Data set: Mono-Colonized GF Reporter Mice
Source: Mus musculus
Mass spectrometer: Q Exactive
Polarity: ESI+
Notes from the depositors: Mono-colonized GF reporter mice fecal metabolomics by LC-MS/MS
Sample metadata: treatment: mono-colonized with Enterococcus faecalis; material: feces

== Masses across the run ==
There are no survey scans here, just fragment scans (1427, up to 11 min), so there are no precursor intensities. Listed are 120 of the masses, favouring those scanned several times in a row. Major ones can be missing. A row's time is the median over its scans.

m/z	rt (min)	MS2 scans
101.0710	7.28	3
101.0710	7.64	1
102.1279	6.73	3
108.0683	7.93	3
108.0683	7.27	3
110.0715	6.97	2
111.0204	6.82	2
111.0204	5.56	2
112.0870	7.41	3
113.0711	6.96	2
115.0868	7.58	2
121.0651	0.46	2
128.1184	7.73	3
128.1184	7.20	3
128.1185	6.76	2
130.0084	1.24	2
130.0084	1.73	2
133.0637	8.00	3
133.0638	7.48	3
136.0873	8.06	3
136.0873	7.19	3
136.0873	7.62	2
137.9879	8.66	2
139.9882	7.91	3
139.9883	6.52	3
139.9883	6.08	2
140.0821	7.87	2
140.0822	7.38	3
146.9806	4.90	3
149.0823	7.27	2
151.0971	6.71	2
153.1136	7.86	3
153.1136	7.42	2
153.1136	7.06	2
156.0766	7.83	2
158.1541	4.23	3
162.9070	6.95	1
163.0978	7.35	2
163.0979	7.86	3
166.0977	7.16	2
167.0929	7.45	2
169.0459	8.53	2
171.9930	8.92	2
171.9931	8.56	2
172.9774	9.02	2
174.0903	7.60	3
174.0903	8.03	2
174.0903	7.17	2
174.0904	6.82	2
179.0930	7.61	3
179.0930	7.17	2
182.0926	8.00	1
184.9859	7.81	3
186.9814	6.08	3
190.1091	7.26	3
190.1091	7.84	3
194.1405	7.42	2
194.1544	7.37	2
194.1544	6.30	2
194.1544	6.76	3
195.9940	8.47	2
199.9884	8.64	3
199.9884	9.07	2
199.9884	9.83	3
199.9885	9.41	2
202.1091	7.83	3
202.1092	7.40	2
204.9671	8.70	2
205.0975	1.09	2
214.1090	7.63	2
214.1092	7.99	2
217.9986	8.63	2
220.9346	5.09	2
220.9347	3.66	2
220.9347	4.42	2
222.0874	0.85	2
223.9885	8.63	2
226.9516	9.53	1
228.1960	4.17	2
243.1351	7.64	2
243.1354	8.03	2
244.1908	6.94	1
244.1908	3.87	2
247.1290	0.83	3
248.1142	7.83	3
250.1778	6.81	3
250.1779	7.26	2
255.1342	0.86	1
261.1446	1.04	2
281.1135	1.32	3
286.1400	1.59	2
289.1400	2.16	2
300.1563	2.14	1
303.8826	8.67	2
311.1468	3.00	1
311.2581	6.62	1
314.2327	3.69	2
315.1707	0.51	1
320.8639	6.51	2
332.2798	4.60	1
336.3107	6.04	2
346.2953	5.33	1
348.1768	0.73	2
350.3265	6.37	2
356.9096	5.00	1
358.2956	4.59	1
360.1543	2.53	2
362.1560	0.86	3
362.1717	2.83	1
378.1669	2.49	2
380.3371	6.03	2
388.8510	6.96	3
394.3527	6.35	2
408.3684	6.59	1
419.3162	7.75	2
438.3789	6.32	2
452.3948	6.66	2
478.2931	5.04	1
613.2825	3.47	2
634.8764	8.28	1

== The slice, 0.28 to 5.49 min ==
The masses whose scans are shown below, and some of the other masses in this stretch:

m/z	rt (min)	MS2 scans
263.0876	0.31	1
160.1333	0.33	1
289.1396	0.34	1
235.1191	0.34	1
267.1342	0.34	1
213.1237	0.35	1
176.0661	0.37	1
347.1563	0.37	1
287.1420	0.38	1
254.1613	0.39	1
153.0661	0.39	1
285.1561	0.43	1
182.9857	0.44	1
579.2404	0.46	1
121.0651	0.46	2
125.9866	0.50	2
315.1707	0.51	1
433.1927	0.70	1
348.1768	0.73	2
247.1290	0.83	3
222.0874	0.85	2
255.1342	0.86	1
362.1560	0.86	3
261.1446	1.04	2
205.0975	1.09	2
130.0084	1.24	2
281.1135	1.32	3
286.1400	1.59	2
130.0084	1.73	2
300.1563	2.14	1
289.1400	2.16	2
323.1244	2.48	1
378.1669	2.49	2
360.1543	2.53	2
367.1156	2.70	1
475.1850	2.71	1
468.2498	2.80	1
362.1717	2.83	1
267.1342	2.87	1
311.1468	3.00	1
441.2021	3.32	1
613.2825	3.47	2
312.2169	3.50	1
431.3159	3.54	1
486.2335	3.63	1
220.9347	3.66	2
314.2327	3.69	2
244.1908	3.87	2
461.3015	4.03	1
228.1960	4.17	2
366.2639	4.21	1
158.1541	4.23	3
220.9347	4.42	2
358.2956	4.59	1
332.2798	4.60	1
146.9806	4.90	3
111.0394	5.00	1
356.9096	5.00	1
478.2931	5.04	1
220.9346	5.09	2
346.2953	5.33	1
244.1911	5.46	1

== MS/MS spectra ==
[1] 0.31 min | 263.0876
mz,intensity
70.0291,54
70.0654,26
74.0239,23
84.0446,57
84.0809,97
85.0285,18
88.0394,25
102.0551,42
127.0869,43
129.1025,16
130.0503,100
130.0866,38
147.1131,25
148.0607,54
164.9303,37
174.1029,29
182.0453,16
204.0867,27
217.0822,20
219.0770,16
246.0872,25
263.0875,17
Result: Tentatively Asp-Glu, NC(CC(=O)O)C(=O)NC(CCC(=O)O)C(=O)O or a related isomer (C9H14N2O7, [M+H]+). (p = 0.67).
Annotated peaks: 70.0291 = C3H4NO+; 70.0654 = C4H8N+; 74.0239 = C2H4NO2+; 84.0446 = C4H6NO+; 84.0809 = C5H10N+; 85.0285 = C4H5O2+; 88.0394 = C3H6NO2+; 102.0551 = C4H8NO2+; 127.0869 = C6H11N2O+; 129.1025 = C6H13N2O+; 130.0503 = C5H8NO3+; 130.0866 = C6H12NO2+; 147.1131 = C6H15N2O2+; 148.0607 = C5H10NO4+; 182.0453 = C8H8NO4+; 204.0867 = C8H14NO5+; 217.0822 = C8H13N2O5+; 263.0875 = C9H15N2O7+ precursor

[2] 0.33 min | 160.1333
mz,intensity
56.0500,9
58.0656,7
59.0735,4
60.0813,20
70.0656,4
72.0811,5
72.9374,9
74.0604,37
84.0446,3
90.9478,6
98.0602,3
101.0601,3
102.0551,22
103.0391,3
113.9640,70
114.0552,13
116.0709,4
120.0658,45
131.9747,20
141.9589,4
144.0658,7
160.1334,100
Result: The ion is C8H18NO2+.

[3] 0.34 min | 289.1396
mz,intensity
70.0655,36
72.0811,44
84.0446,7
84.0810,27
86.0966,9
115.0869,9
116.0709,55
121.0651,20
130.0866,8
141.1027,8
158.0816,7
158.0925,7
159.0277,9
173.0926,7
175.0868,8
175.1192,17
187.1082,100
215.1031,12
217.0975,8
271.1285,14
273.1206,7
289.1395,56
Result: Ion C12H21N2O6+, likely [M+H]+ of C12H20N2O6; structure open. (p = 0.83). Likely class: Diazines. A better scan would help confirm this.
Ranked candidates for C12H20N2O6 [M+H]+: 4-[6-(2,3,4-trihydroxybutyl)pyrazin-2-yl]butane-1,2,3-triol, OCC(O)C(O)Cc1cncc(CC(O)C(O)CO)n1 8%; 4-[5-(2,3,4-trihydroxybutyl)pyrazin-2-yl]butane-1,2,3-triol, OCC(O)C(O)Cc1cnc(CC(O)C(O)CO)cn1 (in silico) 6%; 1-[5-(3,4-dihydroxybutyl)pyrazin-2-yl]butane-1,2,3,4-tetrol, OCC(O)CCc1cnc(C(O)C(O)C(O)CO)cn1 4%; not listed 82%
Annotated peaks: 70.0655 = C4H8N+; 72.0811 = C4H10N+; 84.0446 = C4H6NO+; 84.0810 = C5H10N+; 86.0966 = C5H12N+; 115.0869 = C5H11N2O+; 116.0709 = C5H10NO2+; 121.0651 = C8H9O+; 130.0866 = C6H12NO2+; 141.1027 = C7H13N2O+; 158.0816 = C7H12NO3+; 173.0926 = C7H13N2O3+; 175.0868 = C10H11N2O+; 187.1082 = C8H15N2O3+; 215.1031 = C9H15N2O4+; 217.0975 = C12H13N2O2+; 271.1285 = C12H19N2O5+; 289.1395 = C12H21N2O6+ precursor

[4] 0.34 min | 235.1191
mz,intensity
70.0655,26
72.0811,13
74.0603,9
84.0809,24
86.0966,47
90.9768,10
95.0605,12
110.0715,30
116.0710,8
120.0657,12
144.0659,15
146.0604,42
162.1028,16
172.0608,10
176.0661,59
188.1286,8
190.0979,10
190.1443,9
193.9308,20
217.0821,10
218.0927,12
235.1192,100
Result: Ion C11H15N4O2+, likely [M+H]+ of C11H14N4O2; structure open. (p = 0.74).
Ranked candidates: Cyclo(his-pro), O=C1C(Cc2cnc[nH]2)N=C(O)C2CCCN12 as [M+H]+ 48%; Pro-His, O=C(O)C(Cc1cnc[nH]1)NC(=O)C1CCCN1 as [M+H-H2O]+ 20%; not listed 32%
Annotated peaks: 70.0655 = C4H8N+; 72.0811 = C4H10N+; 74.0603 = C3H8NO+; 84.0809 = C5H10N+; 86.0966 = C5H12N+; 95.0605 = C5H7N2+; 110.0715 = C5H8N3+; 116.0710 = C5H10NO2+; 146.0604 = C9H8NO+; 162.1028 = C9H12N3+; 190.0979 = C10H12N3O+; 218.0927 = C11H12N3O2+; 235.1192 = C11H15N4O2+ precursor

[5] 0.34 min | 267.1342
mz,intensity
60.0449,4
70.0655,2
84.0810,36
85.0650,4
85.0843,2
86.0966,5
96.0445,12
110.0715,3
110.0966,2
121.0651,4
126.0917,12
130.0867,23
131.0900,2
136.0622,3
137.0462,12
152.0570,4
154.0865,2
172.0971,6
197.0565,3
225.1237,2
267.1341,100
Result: The ion is C13H19N2O4+. (p = 0.93). Likely class: Carboxylic acids and derivatives. A better scan would help confirm this.
Ranked candidates for C13H18N2O4 [M+H]+: CC(=O)NC(CCCCn1ccc(=O)cc1)C(=O)O (in silico) 10%; CC(=O)NC(CCCC[n+]1cccc(O)c1)C(=O)[O-] (in silico) 3%; not listed 87%
Annotated peaks: 60.0449 = C2H6NO+; 70.0655 = C4H8N+; 84.0810 = C5H10N+; 85.0650 = C5H9O+; 86.0966 = C5H12N+; 96.0445 = C5H6NO+; 110.0966 = C7H12N+; 121.0651 = C8H9O+; 126.0917 = C7H12NO+; 130.0867 = C6H12NO2+; 154.0865 = C8H12NO2+; 172.0971 = C8H14NO3+; 197.0565 = C8H9N2O4+; 225.1237 = C11H17N2O3+; 267.1341 = C13H19N2O4+ precursor

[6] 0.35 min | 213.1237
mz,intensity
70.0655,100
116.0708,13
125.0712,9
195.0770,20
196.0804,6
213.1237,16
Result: [M+H]+ of C10H16N2O3; probably Pro-Pro, O=C(O)C1CCCN1C(=O)C1CCCN1 or a near isomer. (p = 0.71). Likely class: Carboxylic acids and derivatives.
Annotated peaks: 70.0655 = C4H8N+; 116.0708 = C5H10NO2+; 125.0712 = C6H9N2O+; 213.1237 = C10H17N2O3+ precursor

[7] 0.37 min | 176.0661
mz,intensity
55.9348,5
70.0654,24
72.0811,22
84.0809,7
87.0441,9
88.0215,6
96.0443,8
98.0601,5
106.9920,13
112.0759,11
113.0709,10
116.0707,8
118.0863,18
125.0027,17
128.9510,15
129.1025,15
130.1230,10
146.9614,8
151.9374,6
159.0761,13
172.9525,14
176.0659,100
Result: Tentative composition C5H10N3O4+. This spectrum alone may not be enough to confirm it.

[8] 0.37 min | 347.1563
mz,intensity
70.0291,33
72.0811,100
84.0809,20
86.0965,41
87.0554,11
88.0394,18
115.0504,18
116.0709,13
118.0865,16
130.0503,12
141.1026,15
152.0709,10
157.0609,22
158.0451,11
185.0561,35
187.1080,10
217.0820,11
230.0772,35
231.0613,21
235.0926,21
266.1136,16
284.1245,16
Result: Ion C13H23N4O7+, likely [M+H]+ of C13H22N4O7; structure open. (p = 0.89).
Ranked candidates for C13H22N4O7 [M+H]+: Asp-Asn-Val, CC(C)C(NC(=O)C(CC(N)=O)NC(=O)C(N)CC(=O)O)C(=O)O 7%; Asn-Asp-Val, CC(C)C(NC(=O)C(CC(=O)O)NC(=O)C(N)CC(N)=O)C(=O)O 6%; not listed 87%
Annotated peaks: 70.0291 = C3H4NO+; 72.0811 = C4H10N+; 84.0809 = C5H10N+; 86.0965 = C5H12N+; 87.0554 = C3H7N2O+; 88.0394 = C3H6NO2+; 115.0504 = C4H7N2O2+; 116.0709 = C5H10NO2+; 118.0865 = C5H12NO2+; 130.0503 = C5H8NO3+; 141.1026 = C7H13N2O+; 152.0709 = C8H10NO2+; 157.0609 = C6H9N2O3+; 158.0451 = C6H8NO4+; 185.0561 = C7H9N2O4+; 187.1080 = C8H15N2O3+; 217.0820 = C8H13N2O5+; 230.0772 = C8H12N3O5+; 231.0613 = C8H11N2O6+; 235.0926 = C8H15N2O6+; 266.1136 = C12H16N3O4+; 284.1245 = C12H18N3O5+

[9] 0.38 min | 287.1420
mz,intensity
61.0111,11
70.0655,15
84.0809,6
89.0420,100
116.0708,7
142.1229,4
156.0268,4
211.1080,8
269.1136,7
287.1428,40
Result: Tentative composition C13H23N2O3S+. (p = 0.66).
Annotated peaks: 61.0111 = C2H5S+; 70.0655 = C4H8N+; 84.0809 = C5H10N+; 89.0420 = C4H9S+; 116.0708 = C5H10NO2+; 142.1229 = C8H16NO+; 211.1080 = C10H15N2O3+; 287.1428 = C13H23N2O3S+ precursor

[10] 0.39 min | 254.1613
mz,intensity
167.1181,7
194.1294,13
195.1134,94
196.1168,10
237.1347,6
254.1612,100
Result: Tentatively Verpacamide A, NC(N)=NCCCC1NC(=O)C2CCCN2C1=O or a related isomer (C11H19N5O2, [M+H]+). (p = 0.60). Likely class: Carboxylic acids and derivatives.
Annotated peaks: 167.1181 = C9H15N2O+; 194.1294 = C10H16N3O+; 195.1134 = C10H15N2O2+; 237.1347 = C11H17N4O2+; 254.1612 = C11H20N5O2+ precursor

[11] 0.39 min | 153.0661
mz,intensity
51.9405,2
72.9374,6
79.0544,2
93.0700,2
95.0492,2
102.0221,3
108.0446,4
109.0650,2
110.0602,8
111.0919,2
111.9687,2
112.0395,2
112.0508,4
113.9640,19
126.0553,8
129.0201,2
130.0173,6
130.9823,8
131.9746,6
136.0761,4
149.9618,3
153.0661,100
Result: The ion is C7H9N2O2+. Possibly formed in the source.

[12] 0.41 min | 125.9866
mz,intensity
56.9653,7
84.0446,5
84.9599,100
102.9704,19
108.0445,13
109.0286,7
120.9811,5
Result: Likely calcium adduct ion: CaC3H4NO2+. (p = 0.65)

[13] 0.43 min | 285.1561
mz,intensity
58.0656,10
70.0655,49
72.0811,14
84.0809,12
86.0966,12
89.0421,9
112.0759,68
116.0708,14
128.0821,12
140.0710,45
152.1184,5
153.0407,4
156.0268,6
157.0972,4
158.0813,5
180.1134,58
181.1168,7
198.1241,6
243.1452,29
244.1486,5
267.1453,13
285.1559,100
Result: Ion C12H21N4O4+, likely [M+H]+ of C12H20N4O4; structure open. (p = 0.83). Likely class: Carboxylic acids and derivatives.
Annotated peaks: 58.0656 = C3H8N+; 70.0655 = C4H8N+; 72.0811 = C4H10N+; 84.0809 = C5H10N+; 86.0966 = C5H12N+; 112.0759 = C6H10NO+; 116.0708 = C5H10NO2+; 128.0821 = C5H10N3O+; 140.0710 = C7H10NO2+; 152.1184 = C8H14N3+; 153.0407 = C5H5N4O2+; 157.0972 = C7H13N2O2+; 158.0813 = C7H12NO3+; 180.1134 = C9H14N3O+; 198.1241 = C9H16N3O2+; 243.1452 = C10H19N4O3+; 267.1453 = C12H19N4O3+; 285.1559 = C12H21N4O4+ precursor

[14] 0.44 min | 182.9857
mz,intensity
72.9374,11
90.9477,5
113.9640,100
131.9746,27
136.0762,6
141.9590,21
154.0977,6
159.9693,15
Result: Likely inorganic or metal-containing ion. (p = 0.80)

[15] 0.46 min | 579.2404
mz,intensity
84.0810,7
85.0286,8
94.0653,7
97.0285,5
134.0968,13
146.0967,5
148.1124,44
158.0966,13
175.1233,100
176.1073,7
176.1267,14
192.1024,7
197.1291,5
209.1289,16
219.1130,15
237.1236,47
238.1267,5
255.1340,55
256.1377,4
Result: Precursor loses C12H20O10 to 255.1340. By mass alone: 158.0966 C11H12N+, 148.1124 C10H14N+, 146.0967 C10H12N+, 134.0968 C9H12N+, 94.0653 C6H8N+, 85.0286 C4H5O2+, 84.0810 C5H10N+. No formula scored well. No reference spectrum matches.

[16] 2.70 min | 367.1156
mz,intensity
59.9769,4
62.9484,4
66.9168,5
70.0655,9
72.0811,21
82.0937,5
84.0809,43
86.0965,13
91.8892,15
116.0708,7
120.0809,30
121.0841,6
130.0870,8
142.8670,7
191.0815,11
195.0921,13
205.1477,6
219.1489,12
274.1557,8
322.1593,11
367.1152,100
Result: By mass alone: 130.0870 C6H12NO2+, 120.0809 C8H10N+, 116.0708 C5H10NO2+, 86.0965 C5H12N+, 84.0809 C5H10N+, 72.0811 C4H10N+, 70.0655 C4H8N+. No formula scored well. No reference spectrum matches.

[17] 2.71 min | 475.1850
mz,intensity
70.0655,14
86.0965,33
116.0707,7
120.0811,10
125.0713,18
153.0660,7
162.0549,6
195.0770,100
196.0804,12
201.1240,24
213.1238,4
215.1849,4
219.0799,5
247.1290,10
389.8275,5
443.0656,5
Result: By mass alone: 125.0713 C6H9N2O+, 120.0811 C8H10N+, 116.0707 C5H10NO2+, 86.0965 C5H12N+, 70.0655 C4H8N+. No formula scored well. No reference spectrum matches.

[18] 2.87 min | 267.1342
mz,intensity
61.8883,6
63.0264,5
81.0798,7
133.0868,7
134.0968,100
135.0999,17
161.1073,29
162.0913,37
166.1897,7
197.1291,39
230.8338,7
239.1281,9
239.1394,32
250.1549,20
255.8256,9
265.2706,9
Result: Ion C13H19N2O4+, likely [M+H]+ of C13H18N2O4; structure open. (p = 0.87). Likely class: Carboxylic acids and derivatives.
Ranked candidates for C13H18N2O4 [M+H]+: CC(=O)NC(CCCCn1cccc1C=O)C(=O)O (in silico) 19%; not listed 81%
Annotated peaks: 133.0868 = C6H13O3+; 134.0968 = C9H12N+; 161.1073 = C10H13N2+; 162.0913 = C10H12NO+; 197.1291 = C10H17N2O2+; 239.1394 = C12H19N2O3+

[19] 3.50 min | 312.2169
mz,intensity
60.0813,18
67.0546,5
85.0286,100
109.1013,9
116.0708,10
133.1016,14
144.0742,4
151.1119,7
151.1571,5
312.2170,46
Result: The ion is C17H30NO4+. (p = 1.00). Likely class: Fatty Acyls.
Annotated peaks: 60.0813 = C3H10N+; 67.0546 = C5H7+; 85.0286 = C4H5O2+; 109.1013 = C8H13+; 116.0708 = C5H10NO2+; 133.1016 = C10H13+; 151.1119 = C10H15O+; 312.2170 = C17H30NO4+ precursor

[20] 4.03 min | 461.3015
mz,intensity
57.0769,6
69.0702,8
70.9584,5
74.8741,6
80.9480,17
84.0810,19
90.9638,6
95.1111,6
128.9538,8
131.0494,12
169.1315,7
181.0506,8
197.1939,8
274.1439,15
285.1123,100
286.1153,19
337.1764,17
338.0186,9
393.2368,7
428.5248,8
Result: By mass alone: 84.0810 C5H10N+, 69.0702 C5H9+. No formula scored well. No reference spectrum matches.

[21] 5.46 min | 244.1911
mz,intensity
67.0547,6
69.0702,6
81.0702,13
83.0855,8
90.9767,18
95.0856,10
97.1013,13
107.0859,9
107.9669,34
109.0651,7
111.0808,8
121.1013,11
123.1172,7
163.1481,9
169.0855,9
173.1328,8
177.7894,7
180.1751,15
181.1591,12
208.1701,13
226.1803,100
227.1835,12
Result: Ion C13H26NO3+, likely [M+H]+ of C13H25NO3; structure open. (p = 0.82).
Annotated peaks: 67.0547 = C5H7+; 69.0702 = C5H9+; 81.0702 = C6H9+; 83.0855 = C6H11+; 95.0856 = C7H11+; 97.1013 = C7H13+; 107.0859 = C8H11+; 109.0651 = C7H9O+; 111.0808 = C7H11O+; 121.1013 = C9H13+; 123.1172 = C9H15+; 163.1481 = C12H19+; 173.1328 = C13H17+; 180.1751 = C12H22N+; 181.1591 = C12H21O+; 208.1701 = C13H22NO+; 226.1803 = C13H24NO2+

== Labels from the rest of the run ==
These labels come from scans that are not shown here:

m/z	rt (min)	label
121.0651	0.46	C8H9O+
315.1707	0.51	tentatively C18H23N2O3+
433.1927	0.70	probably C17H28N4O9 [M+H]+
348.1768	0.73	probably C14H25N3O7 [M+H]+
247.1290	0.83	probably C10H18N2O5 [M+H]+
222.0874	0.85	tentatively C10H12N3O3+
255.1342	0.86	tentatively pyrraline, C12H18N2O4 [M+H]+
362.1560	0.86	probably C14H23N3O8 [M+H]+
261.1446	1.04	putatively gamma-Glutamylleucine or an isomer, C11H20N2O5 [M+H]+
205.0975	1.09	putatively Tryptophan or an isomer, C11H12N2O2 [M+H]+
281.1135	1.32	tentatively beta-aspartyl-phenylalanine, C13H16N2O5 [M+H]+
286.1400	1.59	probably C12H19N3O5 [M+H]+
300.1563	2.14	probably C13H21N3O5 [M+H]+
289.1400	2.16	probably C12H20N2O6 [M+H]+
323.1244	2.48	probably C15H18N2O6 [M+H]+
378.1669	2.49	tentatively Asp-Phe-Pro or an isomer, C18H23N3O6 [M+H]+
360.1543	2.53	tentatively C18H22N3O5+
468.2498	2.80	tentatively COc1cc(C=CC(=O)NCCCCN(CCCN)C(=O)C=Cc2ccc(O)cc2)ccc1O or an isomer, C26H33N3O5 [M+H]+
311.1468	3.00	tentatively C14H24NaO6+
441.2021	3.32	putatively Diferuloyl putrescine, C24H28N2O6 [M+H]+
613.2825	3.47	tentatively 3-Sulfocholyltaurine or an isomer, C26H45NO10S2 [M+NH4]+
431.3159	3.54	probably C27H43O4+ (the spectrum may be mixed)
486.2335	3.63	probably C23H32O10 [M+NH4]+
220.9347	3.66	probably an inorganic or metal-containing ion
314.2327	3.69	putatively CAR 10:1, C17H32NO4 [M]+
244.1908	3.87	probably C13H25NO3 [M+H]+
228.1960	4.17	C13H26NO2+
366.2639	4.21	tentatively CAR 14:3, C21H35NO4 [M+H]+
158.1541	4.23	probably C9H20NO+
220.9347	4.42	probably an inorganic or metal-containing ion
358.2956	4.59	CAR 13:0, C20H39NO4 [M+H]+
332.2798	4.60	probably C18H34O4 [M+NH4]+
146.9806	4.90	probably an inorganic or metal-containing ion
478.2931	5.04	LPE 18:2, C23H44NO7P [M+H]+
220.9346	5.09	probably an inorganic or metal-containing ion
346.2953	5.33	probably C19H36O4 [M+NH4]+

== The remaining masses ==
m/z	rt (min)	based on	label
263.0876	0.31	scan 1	tentatively Asp-Glu or an isomer, C9H14N2O7 [M+H]+
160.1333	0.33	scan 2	probably C8H18NO2+
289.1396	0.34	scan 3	probably C12H20N2O6 [M+H]+
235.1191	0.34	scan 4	probably C11H14N4O2 [M+H]+
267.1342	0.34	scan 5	probably C13H19N2O4+
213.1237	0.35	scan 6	likely Pro-Pro or an isomer, C10H16N2O3 [M+H]+
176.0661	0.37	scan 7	tentatively C5H10N3O4+
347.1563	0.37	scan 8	probably C13H22N4O7 [M+H]+
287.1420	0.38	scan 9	tentatively C13H23N2O3S+
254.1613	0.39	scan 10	tentatively Verpacamide A or an isomer, C11H19N5O2 [M+H]+
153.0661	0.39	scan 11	probably C7H9N2O2+
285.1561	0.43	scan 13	probably C12H20N4O4 [M+H]+
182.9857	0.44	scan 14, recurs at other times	probably an inorganic or metal-containing ion (perhaps background, or a peak's tail)
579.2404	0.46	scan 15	unknown
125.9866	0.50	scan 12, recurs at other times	probably a calcium adduct ion (perhaps background, or a peak's tail)
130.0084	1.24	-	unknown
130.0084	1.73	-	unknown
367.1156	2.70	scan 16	unknown
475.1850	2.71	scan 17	unknown
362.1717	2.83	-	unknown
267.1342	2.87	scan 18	probably C13H18N2O4 [M+H]+
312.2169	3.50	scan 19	C17H30NO4+
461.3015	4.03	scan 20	unknown
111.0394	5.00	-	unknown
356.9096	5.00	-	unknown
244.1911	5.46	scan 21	probably C13H25NO3 [M+H]+